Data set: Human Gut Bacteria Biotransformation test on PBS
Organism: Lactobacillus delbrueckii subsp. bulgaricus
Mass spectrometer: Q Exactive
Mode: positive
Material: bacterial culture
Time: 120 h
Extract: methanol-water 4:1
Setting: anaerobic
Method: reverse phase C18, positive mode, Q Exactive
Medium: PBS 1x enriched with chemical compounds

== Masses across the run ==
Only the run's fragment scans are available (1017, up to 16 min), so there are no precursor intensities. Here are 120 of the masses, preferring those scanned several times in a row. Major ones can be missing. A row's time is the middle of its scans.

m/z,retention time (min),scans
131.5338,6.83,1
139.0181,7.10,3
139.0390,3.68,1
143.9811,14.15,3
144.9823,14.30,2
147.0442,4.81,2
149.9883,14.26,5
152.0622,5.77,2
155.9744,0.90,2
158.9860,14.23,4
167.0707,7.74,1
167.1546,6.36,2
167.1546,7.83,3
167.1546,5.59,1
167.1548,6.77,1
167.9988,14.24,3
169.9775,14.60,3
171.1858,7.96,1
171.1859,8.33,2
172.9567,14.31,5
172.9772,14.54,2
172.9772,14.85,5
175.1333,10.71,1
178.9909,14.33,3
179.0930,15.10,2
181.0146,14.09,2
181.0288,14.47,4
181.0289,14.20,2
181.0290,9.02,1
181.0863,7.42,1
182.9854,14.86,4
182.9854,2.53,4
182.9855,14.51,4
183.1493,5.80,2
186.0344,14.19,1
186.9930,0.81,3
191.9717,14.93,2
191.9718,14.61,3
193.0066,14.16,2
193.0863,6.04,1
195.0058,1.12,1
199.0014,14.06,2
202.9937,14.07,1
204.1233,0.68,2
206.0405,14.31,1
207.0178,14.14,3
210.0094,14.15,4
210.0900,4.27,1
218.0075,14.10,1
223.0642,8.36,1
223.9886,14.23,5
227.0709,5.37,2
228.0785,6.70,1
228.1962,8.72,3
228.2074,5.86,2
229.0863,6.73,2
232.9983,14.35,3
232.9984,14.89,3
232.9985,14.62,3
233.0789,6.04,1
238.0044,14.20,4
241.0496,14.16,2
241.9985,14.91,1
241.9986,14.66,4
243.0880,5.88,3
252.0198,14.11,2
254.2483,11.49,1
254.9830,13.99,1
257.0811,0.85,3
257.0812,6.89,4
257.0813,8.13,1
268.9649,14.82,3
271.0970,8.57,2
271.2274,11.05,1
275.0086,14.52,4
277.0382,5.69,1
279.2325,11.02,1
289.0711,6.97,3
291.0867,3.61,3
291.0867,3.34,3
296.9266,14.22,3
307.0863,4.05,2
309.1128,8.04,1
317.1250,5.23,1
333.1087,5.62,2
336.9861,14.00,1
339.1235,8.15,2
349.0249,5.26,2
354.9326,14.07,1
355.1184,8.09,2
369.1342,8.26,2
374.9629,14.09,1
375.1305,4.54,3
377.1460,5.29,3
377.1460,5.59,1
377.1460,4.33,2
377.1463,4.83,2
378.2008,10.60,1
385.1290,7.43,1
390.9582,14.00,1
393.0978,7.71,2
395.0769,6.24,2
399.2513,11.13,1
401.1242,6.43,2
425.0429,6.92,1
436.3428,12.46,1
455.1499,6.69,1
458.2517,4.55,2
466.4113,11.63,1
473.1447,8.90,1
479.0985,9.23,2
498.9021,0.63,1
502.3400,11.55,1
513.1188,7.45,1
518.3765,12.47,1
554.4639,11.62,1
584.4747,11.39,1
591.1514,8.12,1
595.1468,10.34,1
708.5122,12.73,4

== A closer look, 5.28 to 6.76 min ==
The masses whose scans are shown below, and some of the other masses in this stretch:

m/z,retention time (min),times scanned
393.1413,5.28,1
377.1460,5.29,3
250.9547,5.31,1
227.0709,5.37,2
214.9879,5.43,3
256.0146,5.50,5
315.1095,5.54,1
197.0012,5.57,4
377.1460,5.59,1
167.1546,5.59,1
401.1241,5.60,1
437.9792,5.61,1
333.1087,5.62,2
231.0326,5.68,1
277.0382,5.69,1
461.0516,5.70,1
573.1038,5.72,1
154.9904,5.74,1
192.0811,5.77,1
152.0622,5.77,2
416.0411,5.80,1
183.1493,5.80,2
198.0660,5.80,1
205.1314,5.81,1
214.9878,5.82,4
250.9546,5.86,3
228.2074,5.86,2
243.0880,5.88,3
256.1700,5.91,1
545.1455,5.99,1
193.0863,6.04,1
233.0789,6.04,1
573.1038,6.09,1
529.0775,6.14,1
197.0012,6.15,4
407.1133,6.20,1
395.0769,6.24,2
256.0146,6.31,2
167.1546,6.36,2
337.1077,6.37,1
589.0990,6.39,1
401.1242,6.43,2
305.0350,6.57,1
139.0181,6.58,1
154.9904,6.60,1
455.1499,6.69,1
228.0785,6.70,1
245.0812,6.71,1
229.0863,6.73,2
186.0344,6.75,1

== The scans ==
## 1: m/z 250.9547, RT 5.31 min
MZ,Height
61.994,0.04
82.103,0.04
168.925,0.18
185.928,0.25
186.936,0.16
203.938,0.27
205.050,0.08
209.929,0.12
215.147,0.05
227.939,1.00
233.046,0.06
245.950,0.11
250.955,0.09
Likely inorganic or metal-containing ion.

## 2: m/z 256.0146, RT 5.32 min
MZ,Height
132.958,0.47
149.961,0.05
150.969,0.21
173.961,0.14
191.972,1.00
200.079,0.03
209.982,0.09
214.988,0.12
Likely inorganic or metal-containing ion.

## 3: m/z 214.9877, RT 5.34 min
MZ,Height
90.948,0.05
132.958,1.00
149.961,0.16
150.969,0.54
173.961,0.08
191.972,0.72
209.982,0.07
Likely inorganic or metal-containing ion.

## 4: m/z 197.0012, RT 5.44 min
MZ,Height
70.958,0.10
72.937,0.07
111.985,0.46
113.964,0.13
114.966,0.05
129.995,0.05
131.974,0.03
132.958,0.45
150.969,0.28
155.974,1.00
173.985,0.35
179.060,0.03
Likely inorganic or metal-containing ion.

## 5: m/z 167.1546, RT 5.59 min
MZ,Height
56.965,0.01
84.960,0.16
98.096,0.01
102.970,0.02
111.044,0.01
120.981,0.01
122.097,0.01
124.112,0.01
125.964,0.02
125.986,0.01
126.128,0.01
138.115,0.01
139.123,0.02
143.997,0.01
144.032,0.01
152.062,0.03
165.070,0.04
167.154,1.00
Tentative composition C10H19N2+. The call may need more than this one scan.

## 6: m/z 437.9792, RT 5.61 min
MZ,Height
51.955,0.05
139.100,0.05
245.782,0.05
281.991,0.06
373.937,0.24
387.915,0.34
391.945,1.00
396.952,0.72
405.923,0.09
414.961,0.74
Likely inorganic or metal-containing ion.

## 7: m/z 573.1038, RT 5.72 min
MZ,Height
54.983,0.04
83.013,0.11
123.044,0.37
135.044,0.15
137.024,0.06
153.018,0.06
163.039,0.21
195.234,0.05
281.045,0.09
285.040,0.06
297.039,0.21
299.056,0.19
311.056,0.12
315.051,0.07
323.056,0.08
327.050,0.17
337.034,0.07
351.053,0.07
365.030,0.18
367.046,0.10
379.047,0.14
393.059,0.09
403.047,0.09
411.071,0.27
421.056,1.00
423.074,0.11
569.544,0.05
C30H21O12+; most likely C30H20O12 as [M+H]+. No structure assigned.
Candidates for C30H20O12 [M+H]+, with the chance of each:
O=C1CC(c2ccc(O)c(O)c2)Oc2c1c(O)cc(O)c2-c1cc(-c2cc(=O)c3c(O)cc(O)cc3o2)cc(O)c1O: 0.07
O=C1CC(c2ccc(O)c(O)c2)Oc2cc(O)c(-c3c(-c4cc(=O)c5c(O)cc(O)cc5o4)ccc(O)c3O)c(O)c21: 0.03
something else: 0.90
Peak assignments:
m/z 83.013 C4H3O2+
m/z 123.044 C7H7O2+
m/z 135.044 C8H7O2+
m/z 137.024 C7H5O3+
m/z 153.018 C7H5O4+
m/z 163.039 C9H7O3+
m/z 281.045 C16H9O5+
m/z 285.040 C15H9O6+
m/z 297.039 C16H9O6+
m/z 299.056 C16H11O6+
m/z 311.056 C17H11O6+
m/z 315.051 C16H11O7+
m/z 323.056 C18H11O6+
m/z 327.050 C17H11O7+
m/z 367.046 C19H11O8+
m/z 411.071 C21H15O9+
m/z 421.056 C22H13O9+

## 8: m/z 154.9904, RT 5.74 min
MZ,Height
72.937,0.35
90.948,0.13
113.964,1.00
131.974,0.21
Likely inorganic or metal-containing ion.

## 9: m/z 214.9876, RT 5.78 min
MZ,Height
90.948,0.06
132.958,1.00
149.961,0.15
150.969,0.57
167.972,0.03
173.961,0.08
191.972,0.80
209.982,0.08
Likely inorganic or metal-containing ion.

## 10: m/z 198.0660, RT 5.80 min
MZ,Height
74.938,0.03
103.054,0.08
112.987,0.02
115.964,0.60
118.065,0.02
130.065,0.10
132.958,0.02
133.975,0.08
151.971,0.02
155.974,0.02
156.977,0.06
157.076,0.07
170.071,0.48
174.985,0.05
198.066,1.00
Mass differences fit CO to 170.071. Formula: undetermined. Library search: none.

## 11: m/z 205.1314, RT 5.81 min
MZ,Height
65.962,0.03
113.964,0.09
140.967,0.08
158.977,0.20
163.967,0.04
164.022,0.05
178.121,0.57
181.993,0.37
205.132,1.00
Tentative composition C10H18N2NaO+.

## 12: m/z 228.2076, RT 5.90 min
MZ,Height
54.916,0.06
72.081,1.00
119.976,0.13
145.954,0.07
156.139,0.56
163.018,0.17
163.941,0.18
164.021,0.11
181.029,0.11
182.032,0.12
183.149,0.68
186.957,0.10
Tentative composition C12H26N3O+.
Peak assignments:
m/z 72.081 C4H10N+
m/z 156.139 C9H18NO+ (C3H8N2 lost)
m/z 183.149 C10H19N2O+ (C2H7N lost)

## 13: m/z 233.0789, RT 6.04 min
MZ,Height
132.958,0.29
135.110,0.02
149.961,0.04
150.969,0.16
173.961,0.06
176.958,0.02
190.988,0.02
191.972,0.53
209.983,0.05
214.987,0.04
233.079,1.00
Likely inorganic or metal-containing ion.

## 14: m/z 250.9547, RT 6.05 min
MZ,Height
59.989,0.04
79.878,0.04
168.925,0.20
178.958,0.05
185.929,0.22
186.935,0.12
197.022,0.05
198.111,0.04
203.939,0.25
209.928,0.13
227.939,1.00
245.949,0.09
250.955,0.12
Likely inorganic or metal-containing ion.

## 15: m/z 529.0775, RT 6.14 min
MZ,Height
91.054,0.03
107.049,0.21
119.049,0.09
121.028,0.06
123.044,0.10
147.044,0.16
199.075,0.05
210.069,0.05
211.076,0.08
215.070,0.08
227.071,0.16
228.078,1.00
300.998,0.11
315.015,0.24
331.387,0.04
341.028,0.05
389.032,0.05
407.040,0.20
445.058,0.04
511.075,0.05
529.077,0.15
Formula: undetermined. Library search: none.

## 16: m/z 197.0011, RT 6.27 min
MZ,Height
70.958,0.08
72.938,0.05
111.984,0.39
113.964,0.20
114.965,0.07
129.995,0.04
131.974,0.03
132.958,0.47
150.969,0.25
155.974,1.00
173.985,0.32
Likely inorganic or metal-containing ion.

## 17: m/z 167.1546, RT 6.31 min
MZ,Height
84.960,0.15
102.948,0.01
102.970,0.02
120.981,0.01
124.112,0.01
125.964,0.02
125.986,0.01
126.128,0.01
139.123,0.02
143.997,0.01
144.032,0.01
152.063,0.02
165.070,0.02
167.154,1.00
Tentative composition C10H19N2+. The call may need more than this one scan.

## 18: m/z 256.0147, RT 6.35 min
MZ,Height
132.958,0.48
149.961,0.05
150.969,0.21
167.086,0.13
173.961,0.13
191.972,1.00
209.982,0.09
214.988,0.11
Likely inorganic or metal-containing ion.

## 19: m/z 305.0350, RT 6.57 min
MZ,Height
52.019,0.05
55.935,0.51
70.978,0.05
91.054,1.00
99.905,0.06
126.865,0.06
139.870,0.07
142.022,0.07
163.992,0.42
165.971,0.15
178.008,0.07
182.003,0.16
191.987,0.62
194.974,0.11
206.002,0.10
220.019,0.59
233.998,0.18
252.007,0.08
Ranked ion formulas (unconfirmed): C12H9N4O4S+, score 0.10. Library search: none.

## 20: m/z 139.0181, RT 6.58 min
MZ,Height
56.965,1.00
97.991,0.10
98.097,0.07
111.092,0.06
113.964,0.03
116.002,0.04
Probably not a sample metabolite as such: calcium adduct ion, CaC4H7N2O+. This scan alone may not settle the call.

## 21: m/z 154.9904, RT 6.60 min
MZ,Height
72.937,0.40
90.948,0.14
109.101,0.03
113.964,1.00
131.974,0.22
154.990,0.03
Likely inorganic or metal-containing ion.

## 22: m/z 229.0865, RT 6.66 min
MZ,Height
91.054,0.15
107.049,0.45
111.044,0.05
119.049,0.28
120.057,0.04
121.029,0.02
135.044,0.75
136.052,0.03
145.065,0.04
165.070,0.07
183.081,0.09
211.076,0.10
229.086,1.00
Likely O=C1C=C(C=Cc2ccc(O)cc2)C=C(O)C1 (C14H12O3, [M+H]+). Class: Stilbenes.
Candidates for C14H12O3 [M+H]+, with the chance of each:
O=C1C=C(C=Cc2ccc(O)cc2)C=C(O)C1: 0.75
something else: 0.25
Peak assignments:
m/z 91.054 C7H7+ benzyl/tropylium
m/z 107.049 C7H7O+
m/z 111.044 C6H7O2+
m/z 119.049 C8H7O+
m/z 135.044 C8H7O2+ (C6H6O lost)
m/z 145.065 C10H9O+ (C4H4O2 lost)
m/z 165.070 C13H9+ (CH2O2 + H2O lost)
m/z 183.081 C13H11O+ (CH2O2 lost)
m/z 211.076 C14H11O2+ (H2O lost)
m/z 229.086 C14H13O3+ (precursor)

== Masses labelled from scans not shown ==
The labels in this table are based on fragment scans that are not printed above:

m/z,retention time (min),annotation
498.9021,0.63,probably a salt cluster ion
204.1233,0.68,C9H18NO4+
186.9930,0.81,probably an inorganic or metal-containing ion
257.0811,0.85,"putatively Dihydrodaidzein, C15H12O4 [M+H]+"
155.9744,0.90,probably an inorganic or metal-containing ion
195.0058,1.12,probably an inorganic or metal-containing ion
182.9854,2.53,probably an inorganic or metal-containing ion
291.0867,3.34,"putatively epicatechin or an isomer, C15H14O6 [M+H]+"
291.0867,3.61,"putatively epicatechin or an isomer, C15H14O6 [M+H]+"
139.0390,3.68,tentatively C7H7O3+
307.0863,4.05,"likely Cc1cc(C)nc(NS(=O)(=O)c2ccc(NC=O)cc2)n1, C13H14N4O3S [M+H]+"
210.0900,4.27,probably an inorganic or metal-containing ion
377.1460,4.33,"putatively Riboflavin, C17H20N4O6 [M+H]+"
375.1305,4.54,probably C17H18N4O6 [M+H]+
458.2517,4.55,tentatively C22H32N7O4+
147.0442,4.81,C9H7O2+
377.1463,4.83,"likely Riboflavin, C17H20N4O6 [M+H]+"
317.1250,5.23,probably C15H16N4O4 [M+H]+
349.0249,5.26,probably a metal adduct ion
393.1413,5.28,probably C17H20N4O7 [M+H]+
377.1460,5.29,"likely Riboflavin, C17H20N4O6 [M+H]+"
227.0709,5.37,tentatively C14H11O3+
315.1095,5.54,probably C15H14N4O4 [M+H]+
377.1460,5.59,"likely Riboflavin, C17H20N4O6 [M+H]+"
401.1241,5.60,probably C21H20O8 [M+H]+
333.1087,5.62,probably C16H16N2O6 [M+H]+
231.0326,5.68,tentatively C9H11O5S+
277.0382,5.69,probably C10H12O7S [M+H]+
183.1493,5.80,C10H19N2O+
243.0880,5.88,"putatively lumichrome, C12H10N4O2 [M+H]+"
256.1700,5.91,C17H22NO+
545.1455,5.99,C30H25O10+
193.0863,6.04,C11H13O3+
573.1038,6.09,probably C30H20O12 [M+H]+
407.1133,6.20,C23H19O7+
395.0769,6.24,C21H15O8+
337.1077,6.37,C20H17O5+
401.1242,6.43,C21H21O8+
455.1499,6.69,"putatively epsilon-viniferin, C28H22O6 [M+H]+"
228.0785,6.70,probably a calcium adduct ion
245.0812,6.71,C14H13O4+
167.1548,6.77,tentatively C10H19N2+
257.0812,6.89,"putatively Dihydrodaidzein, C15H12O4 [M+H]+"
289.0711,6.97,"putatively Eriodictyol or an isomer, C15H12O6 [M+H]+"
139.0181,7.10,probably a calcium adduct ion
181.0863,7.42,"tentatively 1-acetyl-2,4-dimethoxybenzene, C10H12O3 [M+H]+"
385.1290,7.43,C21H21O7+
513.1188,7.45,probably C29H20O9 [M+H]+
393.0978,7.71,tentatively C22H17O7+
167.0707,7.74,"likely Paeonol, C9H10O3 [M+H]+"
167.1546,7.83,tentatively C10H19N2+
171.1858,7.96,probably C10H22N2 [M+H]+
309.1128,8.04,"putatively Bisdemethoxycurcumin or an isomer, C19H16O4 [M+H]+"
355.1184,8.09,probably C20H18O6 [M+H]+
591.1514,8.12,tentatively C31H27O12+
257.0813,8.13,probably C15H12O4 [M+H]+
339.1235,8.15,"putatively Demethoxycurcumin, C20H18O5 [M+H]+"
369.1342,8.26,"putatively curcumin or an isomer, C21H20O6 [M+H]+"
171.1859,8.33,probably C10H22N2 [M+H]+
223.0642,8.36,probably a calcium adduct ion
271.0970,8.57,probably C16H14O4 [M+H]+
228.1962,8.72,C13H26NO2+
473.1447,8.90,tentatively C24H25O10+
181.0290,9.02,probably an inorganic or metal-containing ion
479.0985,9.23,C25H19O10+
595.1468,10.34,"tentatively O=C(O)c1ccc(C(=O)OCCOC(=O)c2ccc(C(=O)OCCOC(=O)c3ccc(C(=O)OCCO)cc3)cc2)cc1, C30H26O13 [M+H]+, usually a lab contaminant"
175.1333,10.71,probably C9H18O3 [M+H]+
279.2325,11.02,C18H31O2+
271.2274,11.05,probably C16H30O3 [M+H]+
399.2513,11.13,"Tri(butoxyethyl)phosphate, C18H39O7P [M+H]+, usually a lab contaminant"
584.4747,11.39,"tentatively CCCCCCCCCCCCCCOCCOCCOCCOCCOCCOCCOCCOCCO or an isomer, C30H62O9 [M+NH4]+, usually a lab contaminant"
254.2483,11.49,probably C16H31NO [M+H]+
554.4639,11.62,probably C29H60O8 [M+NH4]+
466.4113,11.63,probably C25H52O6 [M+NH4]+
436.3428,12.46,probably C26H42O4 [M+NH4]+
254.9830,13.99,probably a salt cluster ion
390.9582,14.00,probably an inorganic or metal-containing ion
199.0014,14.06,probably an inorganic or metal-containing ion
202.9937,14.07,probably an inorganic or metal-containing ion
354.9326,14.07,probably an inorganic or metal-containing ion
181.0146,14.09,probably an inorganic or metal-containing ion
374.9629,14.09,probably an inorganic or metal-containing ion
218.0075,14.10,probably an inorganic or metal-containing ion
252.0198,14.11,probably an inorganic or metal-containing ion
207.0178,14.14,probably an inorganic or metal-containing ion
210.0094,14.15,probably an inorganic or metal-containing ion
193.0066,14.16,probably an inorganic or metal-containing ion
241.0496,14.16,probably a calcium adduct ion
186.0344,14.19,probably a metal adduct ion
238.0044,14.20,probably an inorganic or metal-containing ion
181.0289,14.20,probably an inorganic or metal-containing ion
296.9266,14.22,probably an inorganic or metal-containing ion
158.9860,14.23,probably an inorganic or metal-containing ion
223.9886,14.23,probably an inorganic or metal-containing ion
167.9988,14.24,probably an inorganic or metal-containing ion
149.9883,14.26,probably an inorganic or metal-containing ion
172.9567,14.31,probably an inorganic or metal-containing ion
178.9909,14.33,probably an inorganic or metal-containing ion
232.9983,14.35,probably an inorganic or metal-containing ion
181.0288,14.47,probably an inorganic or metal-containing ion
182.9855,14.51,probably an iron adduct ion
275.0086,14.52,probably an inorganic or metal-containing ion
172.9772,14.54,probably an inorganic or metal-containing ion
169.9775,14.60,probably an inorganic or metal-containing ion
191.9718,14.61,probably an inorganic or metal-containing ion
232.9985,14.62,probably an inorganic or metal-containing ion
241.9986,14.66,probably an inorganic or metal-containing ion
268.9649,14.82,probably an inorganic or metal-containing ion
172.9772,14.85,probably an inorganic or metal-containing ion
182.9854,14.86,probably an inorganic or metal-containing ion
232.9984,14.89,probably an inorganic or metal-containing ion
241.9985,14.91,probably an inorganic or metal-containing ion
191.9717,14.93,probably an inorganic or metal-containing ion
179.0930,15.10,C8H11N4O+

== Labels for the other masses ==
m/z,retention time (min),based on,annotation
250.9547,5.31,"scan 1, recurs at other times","probably an inorganic or metal-containing ion (perhaps background, or a peak's tail)"
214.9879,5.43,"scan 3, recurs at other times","probably an inorganic or metal-containing ion (perhaps background, or a peak's tail)"
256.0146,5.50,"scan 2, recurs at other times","probably an inorganic or metal-containing ion (perhaps background, or a peak's tail)"
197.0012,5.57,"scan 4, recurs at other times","probably an inorganic or metal-containing ion (perhaps background, or a peak's tail)"
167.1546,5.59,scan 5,tentatively C10H19N2+
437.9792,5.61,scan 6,probably an inorganic or metal-containing ion
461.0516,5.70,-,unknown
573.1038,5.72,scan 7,probably C30H20O12 [M+H]+
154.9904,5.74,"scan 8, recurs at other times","probably an inorganic or metal-containing ion (perhaps background, or a peak's tail)"
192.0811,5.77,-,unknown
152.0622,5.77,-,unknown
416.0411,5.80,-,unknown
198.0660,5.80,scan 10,unknown
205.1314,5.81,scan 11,tentatively C10H18N2NaO+
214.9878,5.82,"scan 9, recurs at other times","probably an inorganic or metal-containing ion (perhaps background, or a peak's tail)"
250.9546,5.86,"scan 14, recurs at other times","probably an inorganic or metal-containing ion (perhaps background, or a peak's tail)"
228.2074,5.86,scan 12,tentatively C12H26N3O+
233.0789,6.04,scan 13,probably an inorganic or metal-containing ion
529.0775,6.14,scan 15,unknown
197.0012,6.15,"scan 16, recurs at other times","probably an inorganic or metal-containing ion (perhaps background, or a peak's tail)"
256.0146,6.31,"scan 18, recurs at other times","probably an inorganic or metal-containing ion (perhaps background, or a peak's tail)"
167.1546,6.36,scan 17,tentatively C10H19N2+
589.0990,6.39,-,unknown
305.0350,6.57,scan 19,unknown
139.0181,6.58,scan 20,probably a calcium adduct ion
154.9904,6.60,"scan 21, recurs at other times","probably an inorganic or metal-containing ion (perhaps background, or a peak's tail)"
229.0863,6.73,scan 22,"likely O=C1C=C(C=Cc2ccc(O)cc2)C=C(O)C1, C14H12O3 [M+H]+"
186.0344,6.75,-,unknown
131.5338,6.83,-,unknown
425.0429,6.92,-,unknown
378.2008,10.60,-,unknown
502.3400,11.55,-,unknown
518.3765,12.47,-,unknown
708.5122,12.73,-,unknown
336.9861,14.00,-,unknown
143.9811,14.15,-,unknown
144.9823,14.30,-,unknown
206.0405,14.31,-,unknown